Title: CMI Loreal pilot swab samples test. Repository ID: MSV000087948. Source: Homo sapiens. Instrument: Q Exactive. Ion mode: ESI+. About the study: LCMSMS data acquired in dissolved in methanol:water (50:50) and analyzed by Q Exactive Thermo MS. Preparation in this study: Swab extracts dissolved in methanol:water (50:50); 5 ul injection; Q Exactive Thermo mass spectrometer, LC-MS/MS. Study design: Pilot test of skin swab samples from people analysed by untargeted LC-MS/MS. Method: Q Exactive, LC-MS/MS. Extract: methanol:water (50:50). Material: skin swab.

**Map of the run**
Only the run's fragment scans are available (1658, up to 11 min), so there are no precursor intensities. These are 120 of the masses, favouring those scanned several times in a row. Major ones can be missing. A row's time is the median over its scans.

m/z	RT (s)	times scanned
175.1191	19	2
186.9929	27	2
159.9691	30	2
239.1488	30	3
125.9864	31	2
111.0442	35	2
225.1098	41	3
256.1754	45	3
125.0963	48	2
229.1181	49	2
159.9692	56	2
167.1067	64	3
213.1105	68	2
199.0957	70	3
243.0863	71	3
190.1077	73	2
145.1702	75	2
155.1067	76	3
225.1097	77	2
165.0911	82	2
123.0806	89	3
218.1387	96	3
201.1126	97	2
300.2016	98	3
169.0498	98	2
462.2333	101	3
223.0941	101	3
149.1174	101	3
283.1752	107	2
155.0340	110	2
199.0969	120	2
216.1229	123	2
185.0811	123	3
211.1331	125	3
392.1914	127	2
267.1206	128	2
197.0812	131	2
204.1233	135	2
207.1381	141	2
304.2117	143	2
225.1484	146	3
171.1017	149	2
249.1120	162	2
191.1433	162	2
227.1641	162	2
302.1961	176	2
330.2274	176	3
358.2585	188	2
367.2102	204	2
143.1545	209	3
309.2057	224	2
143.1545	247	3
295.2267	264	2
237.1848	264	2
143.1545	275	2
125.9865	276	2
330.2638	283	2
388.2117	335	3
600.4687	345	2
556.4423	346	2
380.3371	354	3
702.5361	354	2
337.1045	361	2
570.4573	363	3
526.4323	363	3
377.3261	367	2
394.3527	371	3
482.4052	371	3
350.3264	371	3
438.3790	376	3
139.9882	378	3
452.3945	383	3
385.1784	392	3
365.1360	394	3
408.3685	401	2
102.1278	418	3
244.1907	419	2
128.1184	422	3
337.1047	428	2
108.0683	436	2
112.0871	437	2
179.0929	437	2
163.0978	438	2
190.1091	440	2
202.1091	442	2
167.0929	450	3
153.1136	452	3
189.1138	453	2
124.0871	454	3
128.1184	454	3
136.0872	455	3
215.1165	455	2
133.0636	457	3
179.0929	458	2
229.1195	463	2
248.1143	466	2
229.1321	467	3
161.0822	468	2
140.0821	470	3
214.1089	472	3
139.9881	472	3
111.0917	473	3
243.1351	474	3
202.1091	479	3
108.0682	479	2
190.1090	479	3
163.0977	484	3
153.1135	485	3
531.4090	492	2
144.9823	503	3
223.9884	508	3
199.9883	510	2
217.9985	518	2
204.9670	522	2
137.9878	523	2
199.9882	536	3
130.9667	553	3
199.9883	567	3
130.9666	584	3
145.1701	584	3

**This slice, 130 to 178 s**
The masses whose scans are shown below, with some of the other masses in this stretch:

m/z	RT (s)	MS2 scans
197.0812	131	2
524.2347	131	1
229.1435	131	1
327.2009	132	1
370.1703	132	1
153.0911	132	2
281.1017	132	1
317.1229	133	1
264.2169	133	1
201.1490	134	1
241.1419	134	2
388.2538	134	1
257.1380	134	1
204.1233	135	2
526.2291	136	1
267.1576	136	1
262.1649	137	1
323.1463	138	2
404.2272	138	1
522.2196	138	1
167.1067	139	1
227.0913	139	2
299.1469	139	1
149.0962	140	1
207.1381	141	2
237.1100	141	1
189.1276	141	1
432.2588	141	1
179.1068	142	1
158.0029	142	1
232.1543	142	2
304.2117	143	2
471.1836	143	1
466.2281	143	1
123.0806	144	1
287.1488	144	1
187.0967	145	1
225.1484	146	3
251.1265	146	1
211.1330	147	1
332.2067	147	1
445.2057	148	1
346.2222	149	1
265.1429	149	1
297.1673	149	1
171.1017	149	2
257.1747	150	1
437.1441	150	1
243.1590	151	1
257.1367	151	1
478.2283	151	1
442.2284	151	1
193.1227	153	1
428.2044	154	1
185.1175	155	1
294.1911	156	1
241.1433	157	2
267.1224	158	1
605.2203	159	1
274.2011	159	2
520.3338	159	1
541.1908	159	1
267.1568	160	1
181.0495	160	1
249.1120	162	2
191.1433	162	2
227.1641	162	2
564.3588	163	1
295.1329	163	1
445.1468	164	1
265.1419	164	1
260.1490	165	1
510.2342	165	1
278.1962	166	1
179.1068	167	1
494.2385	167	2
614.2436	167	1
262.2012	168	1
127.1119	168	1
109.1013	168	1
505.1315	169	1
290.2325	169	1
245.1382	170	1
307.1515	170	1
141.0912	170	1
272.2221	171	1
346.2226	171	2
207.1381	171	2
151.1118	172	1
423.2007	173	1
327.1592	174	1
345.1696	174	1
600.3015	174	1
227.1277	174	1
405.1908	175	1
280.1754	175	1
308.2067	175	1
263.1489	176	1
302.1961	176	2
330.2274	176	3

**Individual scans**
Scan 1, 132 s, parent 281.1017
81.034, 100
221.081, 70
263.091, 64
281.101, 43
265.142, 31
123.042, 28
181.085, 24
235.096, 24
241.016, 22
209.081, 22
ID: The ion is C14H17O6+. Confidence 0.93.
Assigned peaks: 81.034 C5H5O+; 181.085 C10H13O3+; 209.081 C11H13O4+ (loss of C3H4O2); 221.081 C12H13O4+ (loss of C2H4O2); 235.096 C13H15O4+ (loss of CH2O2); 263.091 C14H15O5+ (loss of H2O); 281.101 C14H17O6+ precursor

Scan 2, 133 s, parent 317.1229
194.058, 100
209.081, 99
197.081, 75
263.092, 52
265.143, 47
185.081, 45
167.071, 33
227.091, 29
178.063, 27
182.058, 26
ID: Likely formula C14H20O8 ([M+H]+, ion C14H21O8+). Confidence 0.94.
Assigned peaks: 167.071 C9H11O3+; 178.063 C10H10O3+•; 182.058 C9H10O4+•; 185.081 C9H13O4+; 194.058 C10H10O4+•; 197.081 C10H13O4+; 209.081 C11H13O4+; 227.091 C11H15O5+ (loss of C3H6O3); 263.092 C14H15O5+ (loss of 3 H2O)

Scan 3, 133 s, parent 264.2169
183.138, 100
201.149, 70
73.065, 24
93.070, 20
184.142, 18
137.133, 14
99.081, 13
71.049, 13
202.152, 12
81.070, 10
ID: The ion is C13H30NO4+. Confidence 0.91.
Assigned peaks: 71.049 C4H7O+; 73.065 C4H9O+; 81.070 C6H9+; 93.070 C7H9+; 99.081 C6H11O+; 137.133 C10H17+; 183.138 C11H19O2+; 201.149 C11H21O3+

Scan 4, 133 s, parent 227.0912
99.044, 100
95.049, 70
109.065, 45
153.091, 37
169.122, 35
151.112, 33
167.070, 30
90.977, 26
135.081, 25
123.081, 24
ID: The ion is C11H15O5+. Confidence 0.99.
Assigned peaks: 95.049 C6H7O+; 99.044 C5H7O2+; 109.065 C7H9O+; 123.081 C8H11O+; 135.081 C9H11O+ (loss of C2H4O4); 153.091 C9H13O2+ (loss of C2H2O3); 167.070 C9H11O3+ (loss of C2H4O2)

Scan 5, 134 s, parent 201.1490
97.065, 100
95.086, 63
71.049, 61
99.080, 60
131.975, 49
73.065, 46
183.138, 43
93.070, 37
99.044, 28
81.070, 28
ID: Likely formula C11H20O3 ([M+H]+, ion C11H21O3+). Confidence 0.90.
Assigned peaks: 71.049 C4H7O+; 73.065 C4H9O+; 81.070 C6H9+; 93.070 C7H9+; 95.086 C7H11+; 97.065 C6H9O+; 99.044 C5H7O2+; 99.080 C6H11O+; 183.138 C11H19O2+ (loss of H2O)

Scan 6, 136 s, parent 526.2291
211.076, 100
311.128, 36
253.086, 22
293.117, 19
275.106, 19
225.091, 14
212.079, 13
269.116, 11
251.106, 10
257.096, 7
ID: Likely formula C25H32O11 ([M+NH4]+, ion C25H36NO11+). Confidence 0.95. Likely class: Diarylheptanoids.
Assigned peaks: 211.076 C14H11O2+; 225.091 C15H13O2+; 251.106 C17H15O2+; 253.086 C16H13O3+; 257.096 C19H13O+; 275.106 C19H15O2+

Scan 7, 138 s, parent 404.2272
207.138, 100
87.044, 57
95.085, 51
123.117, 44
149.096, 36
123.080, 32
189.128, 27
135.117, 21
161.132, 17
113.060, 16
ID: Likely formula C19H30O8 ([M+NH4]+, ion C19H34NO8+). Confidence 0.95.
Assigned peaks: 87.044 C4H7O2+; 95.085 C7H11+; 113.060 C6H9O2+; 123.080 C8H11O+; 123.117 C9H15+; 135.117 C10H15+; 149.096 C10H13O+; 161.132 C12H17+; 189.128 C13H17O+; 207.138 C13H19O2+

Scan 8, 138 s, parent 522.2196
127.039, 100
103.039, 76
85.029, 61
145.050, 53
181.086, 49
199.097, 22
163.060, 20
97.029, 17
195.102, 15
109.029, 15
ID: Likely formula C22H32O13 ([M+NH4]+, ion C22H36NO13+). Confidence 0.99.
Assigned peaks: 85.029 C4H5O2+; 97.029 C5H5O2+; 103.039 C4H7O3+; 109.029 C6H5O2+; 127.039 C6H7O3+; 145.050 C6H9O4+; 163.060 C6H11O5+; 181.086 C10H13O3+; 195.102 C11H15O3+; 199.097 C10H15O4+

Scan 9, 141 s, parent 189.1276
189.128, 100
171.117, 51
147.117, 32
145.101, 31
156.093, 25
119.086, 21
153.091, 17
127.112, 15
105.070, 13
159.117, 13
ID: The ion is C13H17O+. Confidence 1.00.
Assigned peaks: 105.070 C8H9+ (loss of C5H8O); 119.086 C9H11+ (loss of C4H6O); 145.101 C11H13+ (loss of C2H4O); 147.117 C11H15+ (loss of C2H2O); 156.093 C12H12+•; 159.117 C12H15+ (loss of CH2O); 171.117 C13H15+ (loss of H2O); 189.128 C13H17O+ precursor

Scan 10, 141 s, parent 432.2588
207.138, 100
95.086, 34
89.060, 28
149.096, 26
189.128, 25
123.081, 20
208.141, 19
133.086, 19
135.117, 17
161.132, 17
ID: Likely formula C21H34O8 ([M+NH4]+, ion C21H38NO8+). Confidence 0.90.
Assigned peaks: 89.060 C4H9O2+; 95.086 C7H11+; 123.081 C8H11O+; 133.086 C6H13O3+; 135.117 C10H15+; 149.096 C10H13O+; 161.132 C12H17+; 189.128 C13H17O+; 207.138 C13H19O2+

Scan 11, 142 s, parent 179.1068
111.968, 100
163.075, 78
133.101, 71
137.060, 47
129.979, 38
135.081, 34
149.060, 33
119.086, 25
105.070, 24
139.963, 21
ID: Likely formula C11H14O2 ([M+H]+, ion C11H15O2+). Confidence 0.75.
Assigned peaks: 105.070 C8H9+ (loss of C3H6O2); 119.086 C9H11+ (loss of C2H4O2); 133.101 C10H13+ (loss of CH2O2); 135.081 C9H11O+ (loss of C2H4O); 137.060 C8H9O2+ (loss of C3H6); 149.060 C9H9O2+ (loss of C2H6); 163.075 C10H11O2+ (loss of CH4)

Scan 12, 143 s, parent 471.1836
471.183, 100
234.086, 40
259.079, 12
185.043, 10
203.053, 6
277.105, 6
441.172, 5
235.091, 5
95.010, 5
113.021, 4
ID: Likely formula C20H32O11 ([M+Na]+, ion C20H32NaO11+). Confidence 0.98. Likely class: Benzene and substituted derivatives.
Assigned peaks: 95.010 C3H4NaO2+; 113.021 C3H6NaO3+; 185.043 C6H10NaO5+; 203.053 C6H12NaO6+; 234.086 C11H15NaO4+•; 259.079 C9H16NaO7+; 277.105 C13H18NaO5+; 471.183 C20H32NaO11+ precursor
Structure candidates for C20H32O11 [M+Na]+, most likely first: COc1cc(CCCO)cc(OC)c1OC(CO)COC1OC(CO)C(O)C(O)C1O (in silico) (19%); COc1cc(OC(CO)COC2OC(CO)C(O)C(O)C2O)c(OC)cc1CCCO (13%); none of these (68%)

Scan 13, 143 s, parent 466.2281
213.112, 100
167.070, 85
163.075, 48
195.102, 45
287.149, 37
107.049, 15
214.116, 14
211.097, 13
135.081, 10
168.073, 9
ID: Appears at about the same time as scan 12, and together they fit one molecule, C20H32O11, as [M+Na]+ there and [M+NH4]+ here. The ion is then C20H36NO11+.
Assigned peaks: 107.049 C7H7O+; 135.081 C9H11O+; 163.075 C10H11O2+; 167.070 C9H11O3+; 195.102 C11H15O3+; 211.097 C11H15O4+; 213.112 C11H17O4+; 287.149 C14H23O6+
Structure candidates for C20H32O11 [M+NH4]+, most likely first: COc1cc(CCCO)cc(OC)c1OC(CO)COC1OC(CO)C(O)C(O)C1O (in silico) (14%); COc1cc(OC(CO)COC2OC(CO)C(O)C(O)C2O)c(OC)cc1CCCO (6%); none of these (80%)

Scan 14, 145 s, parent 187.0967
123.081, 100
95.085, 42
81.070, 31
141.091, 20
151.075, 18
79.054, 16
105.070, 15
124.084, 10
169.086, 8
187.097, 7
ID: The ion is C9H15O4+. Confidence 1.00.
Assigned peaks: 79.054 C6H7+; 81.070 C6H9+; 95.085 C7H11+ (loss of C2H4O4); 105.070 C8H9+; 123.081 C8H11O+ (loss of CH2O2 + H2O); 141.091 C8H13O2+ (loss of CH2O2); 151.075 C9H11O2+ (loss of 2 H2O); 169.086 C9H13O3+ (loss of H2O); 187.097 C9H15O4+ precursor

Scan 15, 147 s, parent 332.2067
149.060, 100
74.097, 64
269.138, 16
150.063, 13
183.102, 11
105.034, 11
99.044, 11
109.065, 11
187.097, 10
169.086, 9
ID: Tentative composition C16H30NO6+. Confidence 0.82.
Assigned peaks: 74.097 C4H12N+; 99.044 C5H7O2+; 105.034 C7H5O+; 109.065 C7H9O+; 149.060 C9H9O2+; 169.086 C9H13O3+; 183.102 C10H15O3+; 187.097 C9H15O4+; 269.138 C14H21O5+

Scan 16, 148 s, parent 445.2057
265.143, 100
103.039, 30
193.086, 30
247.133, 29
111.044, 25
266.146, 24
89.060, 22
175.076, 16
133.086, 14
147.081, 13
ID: Level 3: C21H32O10 | [M+H]+ | CC12CC(OC3OC(CO)C(O)C(O)C3O)CC(C)(CO1)C2(O)C=CC(C)=CC(=O)O or isomer. (Lipids and lipid-like molecules > Prenol lipids).
Assigned peaks: 111.044 C6H7O2+; 147.081 C10H11O+; 175.076 C11H11O2+; 193.086 C11H13O3+; 247.133 C15H19O3+; 265.143 C15H21O4+

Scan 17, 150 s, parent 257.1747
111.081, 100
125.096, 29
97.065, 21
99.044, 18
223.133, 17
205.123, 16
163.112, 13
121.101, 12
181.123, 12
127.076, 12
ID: The ion is C14H25O4+. Confidence 0.98.
Assigned peaks: 97.065 C6H9O+; 99.044 C5H7O2+; 111.081 C7H11O+; 121.101 C9H13+; 125.096 C8H13O+; 127.076 C7H11O2+; 163.112 C11H15O+; 181.123 C11H17O2+ (loss of C3H8O2); 205.123 C13H17O2+; 223.133 C13H19O3+

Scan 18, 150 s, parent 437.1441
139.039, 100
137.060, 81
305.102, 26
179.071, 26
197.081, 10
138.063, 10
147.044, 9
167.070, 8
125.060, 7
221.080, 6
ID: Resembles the [M+H]+ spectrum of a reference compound (OCC1OC(Oc2cc(O)c3c(c2)OC(c2ccc(O)c(O)c2)C(O)C3)C(O)C1O, m/z 423.1286); the precursor differs by +CH2. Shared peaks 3, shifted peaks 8. Ion C21H25O10+, neutral C21H24O10. Suggests one more CH2 (methylated form or homolog). Treat the relationship as a lead only.
Assigned peaks: 137.060 C8H9O2+; 139.039 C7H7O3+; 147.044 C9H7O2+; 167.070 C9H11O3+; 179.071 C10H11O3+; 221.080 C12H13O4+; 305.102 C16H17O6+

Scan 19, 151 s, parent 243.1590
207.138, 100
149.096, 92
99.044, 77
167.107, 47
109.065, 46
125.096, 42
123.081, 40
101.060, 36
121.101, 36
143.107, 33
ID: The ion is C13H23O4+. Confidence 1.00.
Assigned peaks: 99.044 C5H7O2+; 101.060 C5H9O2+; 109.065 C7H9O+; 121.101 C9H13+; 123.081 C8H11O+; 125.096 C8H13O+; 143.107 C8H15O2+; 149.096 C10H13O+; 167.107 C10H15O2+ (loss of C3H8O2); 207.138 C13H19O2+ (loss of 2 H2O)

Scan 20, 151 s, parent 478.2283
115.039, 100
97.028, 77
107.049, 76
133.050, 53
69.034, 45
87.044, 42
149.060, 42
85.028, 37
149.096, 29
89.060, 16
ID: C21H32O11, [M+NH4]+, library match (level 2). SMILES CC(CCc1ccc(O)cc1)OC1OC(COC2OCC(O)(CO)C2O)C(O)C(O)C1O Stereochemistry is not determined.
Assigned peaks: 69.034 C4H5O+; 85.028 C4H5O2+; 87.044 C4H7O2+; 97.028 C5H5O2+; 107.049 C7H7O+; 115.039 C5H7O3+; 133.050 C5H9O4+; 149.060 C9H9O2+; 149.096 C10H13O+

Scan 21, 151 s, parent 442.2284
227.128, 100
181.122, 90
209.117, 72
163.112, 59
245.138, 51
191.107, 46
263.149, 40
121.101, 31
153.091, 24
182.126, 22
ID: Likely formula C18H32O11 ([M+NH4]+, ion C18H36NO11+). Confidence 0.96.
Assigned peaks: 121.101 C9H13+; 153.091 C9H13O2+; 163.112 C11H15O+; 181.122 C11H17O2+; 191.107 C12H15O2+; 209.117 C12H17O3+; 227.128 C12H19O4+; 245.138 C12H21O5+; 263.149 C12H23O6+

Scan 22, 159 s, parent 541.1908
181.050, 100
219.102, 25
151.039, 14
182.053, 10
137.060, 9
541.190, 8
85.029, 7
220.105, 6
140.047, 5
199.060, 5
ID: Tentative composition C23H34NaO13+. The call may need more than this one scan. Confidence 0.55.
Assigned peaks: 85.029 C4H5O2+; 137.060 C8H9O2+; 151.039 C8H7O3+; 181.050 C9H9O4+; 199.060 C9H11O5+; 219.102 C13H15O3+; 541.190 C23H34NaO13+ precursor

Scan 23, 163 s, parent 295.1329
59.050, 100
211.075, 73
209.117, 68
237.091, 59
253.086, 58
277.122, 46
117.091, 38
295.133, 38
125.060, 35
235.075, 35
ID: Tentative composition C19H19O3+. Possibly formed in the source. Confidence 0.90.
Assigned peaks: 59.050 C3H7O+; 125.060 C7H9O2+; 211.075 C14H11O2+ (loss of C5H8O); 235.075 C16H11O2+ (loss of C3H8O); 237.091 C16H13O2+ (loss of C3H6O); 253.086 C16H13O3+ (loss of C3H6); 277.122 C19H17O2+ (loss of H2O); 295.133 C19H19O3+ precursor

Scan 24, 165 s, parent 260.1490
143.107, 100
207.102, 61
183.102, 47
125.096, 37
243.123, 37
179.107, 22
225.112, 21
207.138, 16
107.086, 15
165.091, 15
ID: The ion is C12H22NO5+. Confidence 1.00.
Assigned peaks: 107.086 C8H11+; 125.096 C8H13O+; 143.107 C8H15O2+; 165.091 C10H13O2+; 179.107 C11H15O2+; 183.102 C10H15O3+ (loss of C2H7NO2); 207.102 C12H15O3+ (loss of 2 H2O + NH3); 225.112 C12H17O4+ (loss of H2O + NH3); 243.123 C12H19O5+ (loss of NH3)

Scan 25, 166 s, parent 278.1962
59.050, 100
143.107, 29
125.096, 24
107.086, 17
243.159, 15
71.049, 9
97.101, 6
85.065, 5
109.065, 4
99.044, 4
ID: Likely formula C13H24O5 ([M+NH4]+, ion C13H28NO5+). Confidence 0.98.
Assigned peaks: 59.050 C3H7O+; 71.049 C4H7O+; 85.065 C5H9O+; 97.101 C7H13+; 107.086 C8H11+; 109.065 C7H9O+; 125.096 C8H13O+; 143.107 C8H15O2+; 243.159 C13H23O4+ (loss of H2O + NH3)

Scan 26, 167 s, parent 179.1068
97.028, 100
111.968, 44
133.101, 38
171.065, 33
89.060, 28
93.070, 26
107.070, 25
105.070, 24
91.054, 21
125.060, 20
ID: The ion is C11H15O2+. Confidence 0.99.
Assigned peaks: 91.054 C7H7+ (loss of C4H8O2); 93.070 C7H9+ (loss of C4H6O2); 97.028 C5H5O2+ (loss of C6H10); 105.070 C8H9+ (loss of C3H6O2); 125.060 C7H9O2+ (loss of C4H6); 133.101 C10H13+ (loss of CH2O2)

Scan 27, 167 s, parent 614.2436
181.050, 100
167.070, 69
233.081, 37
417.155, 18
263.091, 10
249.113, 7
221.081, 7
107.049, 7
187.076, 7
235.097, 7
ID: Tentatively COc1cc(C(=O)C2COC(c3cc(OC)c(OC4OC(CO)C(O)C(O)C4O)c(OC)c3)C2CO)cc(OC)c1O or a related isomer (C28H36O14, [M+NH4]+). Confidence 0.51.
Assigned peaks: 107.049 C7H7O+; 167.070 C9H11O3+; 181.050 C9H9O4+; 187.076 C12H11O2+; 221.081 C12H13O4+; 233.081 C13H13O4+; 235.097 C13H15O4+; 249.113 C14H17O4+; 263.091 C14H15O5+; 417.155 C22H25O8+

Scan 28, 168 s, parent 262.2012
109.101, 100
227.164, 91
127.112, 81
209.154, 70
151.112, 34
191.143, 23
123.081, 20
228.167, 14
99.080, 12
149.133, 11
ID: Likely formula C13H24O4 ([M+NH4]+, ion C13H28NO4+). Confidence 0.99.
Assigned peaks: 99.080 C6H11O+; 109.101 C8H13+; 123.081 C8H11O+; 127.112 C8H15O+; 149.133 C11H17+; 151.112 C10H15O+; 191.143 C13H19O+; 209.154 C13H21O2+ (loss of 2 H2O + NH3); 227.164 C13H23O3+ (loss of H2O + NH3)
Structure candidates for C13H24O4 [M+NH4]+, most likely first: CC(=O)CCC(O)C1(C)CCC(C(C)(C)O)O1 (11%); none of these (89%)

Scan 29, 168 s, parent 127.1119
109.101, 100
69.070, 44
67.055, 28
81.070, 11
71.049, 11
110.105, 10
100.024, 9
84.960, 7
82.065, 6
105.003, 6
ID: The ion is C8H15O+. Confidence 1.00.
Assigned peaks: 67.055 C5H7+ (loss of C3H8O); 69.070 C5H9+ (loss of C3H6O); 71.049 C4H7O+ (loss of C4H8); 81.070 C6H9+ (loss of C2H6O); 109.101 C8H13+ (loss of H2O)
Structure candidates for C8H14O [M+H]+, most likely first: sulcatone, CC(=O)CCC=C(C)C (17%); 5-Octen-2-one, CCC=CCCC(C)=O (5%); 5-Methyl-5-hepten-2-one, CC=C(C)CCC(C)=O (5%); none of these (73%)

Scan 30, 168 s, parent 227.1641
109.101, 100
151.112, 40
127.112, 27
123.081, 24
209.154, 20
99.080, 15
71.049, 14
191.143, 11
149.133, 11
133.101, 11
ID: The ion is C13H23O3+. Confidence 1.00.
Assigned peaks: 71.049 C4H7O+; 99.080 C6H11O+; 109.101 C8H13+; 123.081 C8H11O+; 127.112 C8H15O+; 133.101 C10H13+; 149.133 C11H17+ (loss of C2H6O3); 151.112 C10H15O+ (loss of C3H8O2); 191.143 C13H19O+ (loss of 2 H2O); 209.154 C13H21O2+ (loss of H2O)

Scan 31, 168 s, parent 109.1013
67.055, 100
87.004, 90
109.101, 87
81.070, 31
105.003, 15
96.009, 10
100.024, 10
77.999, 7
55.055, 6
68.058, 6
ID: The ion is C8H13+. Another ion of the same compound would help confirm this. Confidence 0.98.
Assigned peaks: 55.055 C4H7+ (loss of C4H6); 67.055 C5H7+ (loss of C3H6); 81.070 C6H9+ (loss of C2H4); 109.101 C8H13+ precursor

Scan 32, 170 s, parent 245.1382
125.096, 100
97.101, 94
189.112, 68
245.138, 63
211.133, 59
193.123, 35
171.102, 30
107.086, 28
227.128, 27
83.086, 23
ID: The ion is C12H21O5+. Confidence 1.00.
Assigned peaks: 83.086 C6H11+; 97.101 C7H13+; 107.086 C8H11+; 125.096 C8H13O+; 171.102 C9H15O3+ (loss of C3H6O2); 189.112 C9H17O4+ (loss of C3H4O); 227.128 C12H19O4+ (loss of H2O); 245.138 C12H21O5+ precursor

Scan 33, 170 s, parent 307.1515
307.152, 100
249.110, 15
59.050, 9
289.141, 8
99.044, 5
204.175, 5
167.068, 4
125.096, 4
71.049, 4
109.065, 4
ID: Likely formula C15H24O5 ([M+Na]+, ion C15H24NaO5+). Confidence 1.00.
Assigned peaks: 59.050 C3H7O+; 71.049 C4H7O+; 99.044 C5H7O2+; 109.065 C7H9O+; 125.096 C8H13O+; 167.068 C7H12NaO3+; 249.110 C12H18NaO4+ (loss of C3H6O); 289.141 C15H22NaO4+ (loss of H2O); 307.152 C15H24NaO5+ precursor
Structure candidates for C15H24O5 [M+Na]+, most likely first: Dihydroartemisinin, CC1CCC2C(C)C(O)OC3OC4(C)CCC1C32OO4 (16%); Merulin B, (rel)-, CC1(C)CCC(=O)C2(C)OOC3CC12CCC3(O)CO (4%); none of these (80%)

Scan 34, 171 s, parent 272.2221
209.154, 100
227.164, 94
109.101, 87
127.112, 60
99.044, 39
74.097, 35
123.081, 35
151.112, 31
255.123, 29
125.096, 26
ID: The ion is C15H30NO3+. Confidence 0.99.
Assigned peaks: 99.044 C5H7O2+; 109.101 C8H13+; 123.081 C8H11O+; 125.096 C8H13O+; 127.112 C8H15O+; 209.154 C13H21O2+; 227.164 C13H23O3+ (loss of C2H7N)

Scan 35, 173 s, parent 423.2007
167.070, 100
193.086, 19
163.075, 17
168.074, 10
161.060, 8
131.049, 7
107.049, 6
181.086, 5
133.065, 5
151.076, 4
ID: Tentatively 5,5'-Dimethoxysecoisolariciresinol, COc1cc(CC(CO)C(CO)Cc2cc(OC)c(O)c(OC)c2)cc(OC)c1O (C22H30O8, [M+H]+). Confidence 0.56.
Assigned peaks: 107.049 C7H7O+; 131.049 C9H7O+; 133.065 C9H9O+; 161.060 C10H9O2+; 163.075 C10H11O2+; 167.070 C9H11O3+; 181.086 C10H13O3+; 193.086 C11H13O3+
Structure candidates for C22H30O8 [M+H]+, most likely first: 5,5'-Dimethoxysecoisolariciresinol, COc1cc(CC(CO)C(CO)Cc2cc(OC)c(O)c(OC)c2)cc(OC)c1O (56%); COc1cc(CC(O)C(O)CC(O)CCc2cc(OC)c(O)c(OC)c2)ccc1O (4%); none of these (40%)

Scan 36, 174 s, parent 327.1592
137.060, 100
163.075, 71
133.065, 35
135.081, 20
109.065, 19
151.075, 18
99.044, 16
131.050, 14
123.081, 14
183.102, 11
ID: The ion is C20H23O4+. Confidence 1.00.
Assigned peaks: 99.044 C5H7O2+; 109.065 C7H9O+; 123.081 C8H11O+; 131.050 C9H7O+; 133.065 C9H9O+; 135.081 C9H11O+; 137.060 C8H9O2+; 151.075 C9H11O2+; 163.075 C10H11O2+; 183.102 C10H15O3+

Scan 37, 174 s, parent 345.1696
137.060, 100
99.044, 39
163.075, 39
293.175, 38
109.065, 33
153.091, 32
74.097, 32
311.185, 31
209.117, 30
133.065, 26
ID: The ion is C20H25O5+. Confidence 1.00.
Assigned peaks: 99.044 C5H7O2+; 109.065 C7H9O+; 133.065 C9H9O+; 137.060 C8H9O2+; 153.091 C9H13O2+; 163.075 C10H11O2+; 209.117 C12H17O3+
Structure candidates, most likely first: Secoisolariciresinol, COc1cc(CC(CO)C(CO)Cc2ccc(O)c(OC)c2)ccc1O as [M+H-H2O]+ (16%); 3,4-Divanillyltetrahydrofuran, COc1cc(CC2COCC2Cc2ccc(O)c(OC)c2)ccc1O as [M+H]+ (5%); C=CCC1CC2(C(C)Cc3ccc(OC)c(O)c3)OCOC2=CC1=O as [M+H]+ (4%); none of these (75%)

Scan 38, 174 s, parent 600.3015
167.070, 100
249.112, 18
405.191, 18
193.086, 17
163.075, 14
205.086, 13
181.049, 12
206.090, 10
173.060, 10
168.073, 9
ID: Likely formula C29H42O12 ([M+NH4]+, ion C29H46NO12+). Confidence 0.94.
Assigned peaks: 163.075 C10H11O2+; 167.070 C9H11O3+; 173.060 C11H9O2+; 181.049 C9H9O4+; 193.086 C11H13O3+; 205.086 C12H13O3+; 249.112 C14H17O4+; 405.191 C22H29O7+

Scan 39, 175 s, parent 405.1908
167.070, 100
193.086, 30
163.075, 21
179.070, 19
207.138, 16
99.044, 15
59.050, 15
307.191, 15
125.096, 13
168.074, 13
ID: Likely formula C22H28O7 ([M+H]+, ion C22H29O7+). Confidence 0.87.
Assigned peaks: 59.050 C3H7O+; 99.044 C5H7O2+; 125.096 C8H13O+; 163.075 C10H11O2+; 167.070 C9H11O3+; 179.070 C10H11O3+; 193.086 C11H13O3+; 207.138 C13H19O2+; 307.191 C18H27O4+ (loss of C4H2O3)

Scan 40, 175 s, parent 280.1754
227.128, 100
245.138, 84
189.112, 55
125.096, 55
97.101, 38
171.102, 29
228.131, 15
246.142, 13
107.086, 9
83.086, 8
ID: Likely formula C12H22O6 ([M+NH4]+, ion C12H26NO6+). Confidence 1.00.
Assigned peaks: 83.086 C6H11+; 97.101 C7H13+; 107.086 C8H11+; 125.096 C8H13O+; 171.102 C9H15O3+; 189.112 C9H17O4+ (loss of C3H9NO2); 227.128 C12H19O4+ (loss of 2 H2O + NH3); 245.138 C12H21O5+ (loss of H2O + NH3)

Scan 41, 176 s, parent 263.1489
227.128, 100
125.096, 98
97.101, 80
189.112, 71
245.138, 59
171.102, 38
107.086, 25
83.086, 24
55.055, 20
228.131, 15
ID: Appears at about the same time as scan 40, and the two masses fit one molecule, C12H22O6, as [M+NH4]+ there and [M+H]+ here. Level 3: C12H22O6 | [M+H]+ | MG 9:1;O2 or isomer.
Assigned peaks: 55.055 C4H7+; 83.086 C6H11+; 97.101 C7H13+; 107.086 C8H11+; 125.096 C8H13O+; 171.102 C9H15O3+ (loss of C3H8O3); 189.112 C9H17O4+ (loss of C3H6O2); 227.128 C12H19O4+ (loss of 2 H2O); 245.138 C12H21O5+ (loss of H2O)

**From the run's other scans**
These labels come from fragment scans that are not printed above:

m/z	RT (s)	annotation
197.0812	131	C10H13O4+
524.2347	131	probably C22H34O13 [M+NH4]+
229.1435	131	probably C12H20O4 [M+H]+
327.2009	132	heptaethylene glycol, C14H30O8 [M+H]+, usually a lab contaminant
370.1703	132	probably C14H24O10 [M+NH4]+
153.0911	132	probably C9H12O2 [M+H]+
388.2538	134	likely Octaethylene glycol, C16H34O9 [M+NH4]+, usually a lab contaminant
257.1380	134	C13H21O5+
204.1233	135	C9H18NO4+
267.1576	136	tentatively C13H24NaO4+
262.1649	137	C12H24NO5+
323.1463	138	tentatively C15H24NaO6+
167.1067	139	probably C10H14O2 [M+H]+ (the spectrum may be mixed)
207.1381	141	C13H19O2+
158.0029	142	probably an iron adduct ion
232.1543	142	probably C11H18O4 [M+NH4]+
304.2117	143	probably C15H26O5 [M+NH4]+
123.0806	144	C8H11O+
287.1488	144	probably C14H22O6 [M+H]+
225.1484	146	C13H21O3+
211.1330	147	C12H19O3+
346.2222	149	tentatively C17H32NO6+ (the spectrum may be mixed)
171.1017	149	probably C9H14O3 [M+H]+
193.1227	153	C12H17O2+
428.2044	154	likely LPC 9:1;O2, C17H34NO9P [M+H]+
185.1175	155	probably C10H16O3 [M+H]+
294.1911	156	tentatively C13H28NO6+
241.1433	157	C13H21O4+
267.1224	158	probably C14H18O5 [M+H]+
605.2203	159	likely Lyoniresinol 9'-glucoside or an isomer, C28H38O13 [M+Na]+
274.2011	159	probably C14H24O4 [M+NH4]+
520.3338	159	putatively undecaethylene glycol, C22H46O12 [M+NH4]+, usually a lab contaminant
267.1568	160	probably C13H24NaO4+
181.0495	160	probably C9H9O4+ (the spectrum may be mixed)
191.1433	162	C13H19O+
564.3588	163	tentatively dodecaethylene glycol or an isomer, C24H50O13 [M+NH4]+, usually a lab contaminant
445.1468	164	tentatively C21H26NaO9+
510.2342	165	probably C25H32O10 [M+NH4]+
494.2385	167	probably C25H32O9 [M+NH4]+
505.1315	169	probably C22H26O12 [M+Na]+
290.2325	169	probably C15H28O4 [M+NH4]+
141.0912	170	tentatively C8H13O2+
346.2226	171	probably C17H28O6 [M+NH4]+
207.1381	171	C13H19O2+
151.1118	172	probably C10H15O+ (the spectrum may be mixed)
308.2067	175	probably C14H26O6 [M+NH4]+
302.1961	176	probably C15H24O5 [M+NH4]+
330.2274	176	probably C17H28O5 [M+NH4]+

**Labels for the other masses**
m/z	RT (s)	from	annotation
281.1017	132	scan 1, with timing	probably [M+H-2H2O]+ of the molecule that gives 317.1229 (C14H20O8)
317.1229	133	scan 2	probably C14H20O8 [M+H]+
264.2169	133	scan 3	C13H30NO4+
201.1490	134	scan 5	probably C11H20O3 [M+H]+
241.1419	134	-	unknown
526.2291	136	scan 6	probably C25H32O11 [M+NH4]+
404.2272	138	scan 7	probably C19H30O8 [M+NH4]+
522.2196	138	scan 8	probably C22H32O13 [M+NH4]+
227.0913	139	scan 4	C11H15O5+
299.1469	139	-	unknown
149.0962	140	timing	probably [M+H-H2O]+ of the molecule that gives 167.1067 (C10H14O2)
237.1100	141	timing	probably [M+Na]+ of the molecule that gives 232.1543 (C11H18O4)
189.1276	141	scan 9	C13H17O+
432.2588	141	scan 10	probably C21H34O8 [M+NH4]+
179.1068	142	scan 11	probably C11H14O2 [M+H]+
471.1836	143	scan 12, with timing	probably [M+Na]+ of the molecule that gives 466.2281 (C20H32O11)
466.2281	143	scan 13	probably C20H32O11 [M+NH4]+
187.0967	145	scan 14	C9H15O4+
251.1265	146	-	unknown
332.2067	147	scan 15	tentatively C16H30NO6+
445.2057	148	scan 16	tentatively CC(C=CC1(O)C2(C)COC1(C)CC(OC1OC(CO)C(O)C(O)C1O)C2)=CC(=O)O or an isomer, C21H32O10 [M+H]+
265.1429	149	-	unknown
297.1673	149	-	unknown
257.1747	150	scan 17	C14H25O4+
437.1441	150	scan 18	probably C21H24O10 [M+H]+
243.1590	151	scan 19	C13H23O4+
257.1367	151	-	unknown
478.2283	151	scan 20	putatively CC(CCc1ccc(O)cc1)OC1OC(COC2OCC(O)(CO)C2O)C(O)C(O)C1O or an isomer, C21H32O11 [M+NH4]+
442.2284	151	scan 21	probably C18H32O11 [M+NH4]+
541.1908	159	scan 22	tentatively C23H34NaO13+
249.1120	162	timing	probably [M+H-H2O]+ of the molecule that gives 267.1224 (C14H18O5)
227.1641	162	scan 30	C13H23O3+
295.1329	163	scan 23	tentatively C19H19O3+
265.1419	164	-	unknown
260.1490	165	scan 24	C12H22NO5+
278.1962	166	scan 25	probably C13H24O5 [M+NH4]+
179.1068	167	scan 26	C11H15O2+
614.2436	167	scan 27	tentatively COc1cc(C(=O)C2COC(c3cc(OC)c(OC4OC(CO)C(O)C(O)C4O)c(OC)c3)C2CO)cc(OC)c1O or an isomer, C28H36O14 [M+NH4]+
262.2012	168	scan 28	probably C13H24O4 [M+NH4]+
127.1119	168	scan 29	C8H15O+
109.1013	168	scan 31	probably C8H13+
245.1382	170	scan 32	C12H21O5+
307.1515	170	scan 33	probably C15H24O5 [M+Na]+
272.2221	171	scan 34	C15H30NO3+
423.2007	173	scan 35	tentatively 5,5'-Dimethoxysecoisolariciresinol, C22H30O8 [M+H]+
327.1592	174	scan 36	C20H23O4+
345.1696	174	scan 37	C20H25O5+
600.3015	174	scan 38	probably C29H42O12 [M+NH4]+
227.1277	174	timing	probably [M+H-2H2O]+ of the molecule that gives 263.1489 (tentatively MG 9:1;O2 or an isomer)
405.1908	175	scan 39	probably C22H28O7 [M+H]+
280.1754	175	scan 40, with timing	probably [M+NH4]+ of the molecule that gives 263.1489 (tentatively MG 9:1;O2 or an isomer)
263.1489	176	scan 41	tentatively MG 9:1;O2 or an isomer, C12H22O6 [M+H]+

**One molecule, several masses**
- At 133 s, 2 masses probably come from one molecule, C14H20O8: 317.1229 [M+H]+ and 281.1017 [M+H-2H2O]+.
- At 139 s, 2 masses probably come from one molecule, C10H14O2: 167.1067 [M+H]+ and 149.0962 [M+H-H2O]+.
- At 142 s, 2 masses probably come from one molecule, C11H18O4: 232.1543 [M+NH4]+ and 237.1100 [M+Na]+.
- At 143 s, 2 masses probably come from one molecule, C20H32O11: 466.2281 [M+NH4]+ and 471.1836 [M+Na]+.
- At 158 s, 2 masses probably come from one molecule, C14H18O5: 267.1224 [M+H]+ and 249.1120 [M+H-H2O]+.
- At 176 s, 3 masses probably come from one molecule, tentatively MG 9:1;O2 or an isomer (C12H22O6): 263.1489 [M+H]+, 280.1754 [M+NH4]+ and 227.1277 [M+H-2H2O]+.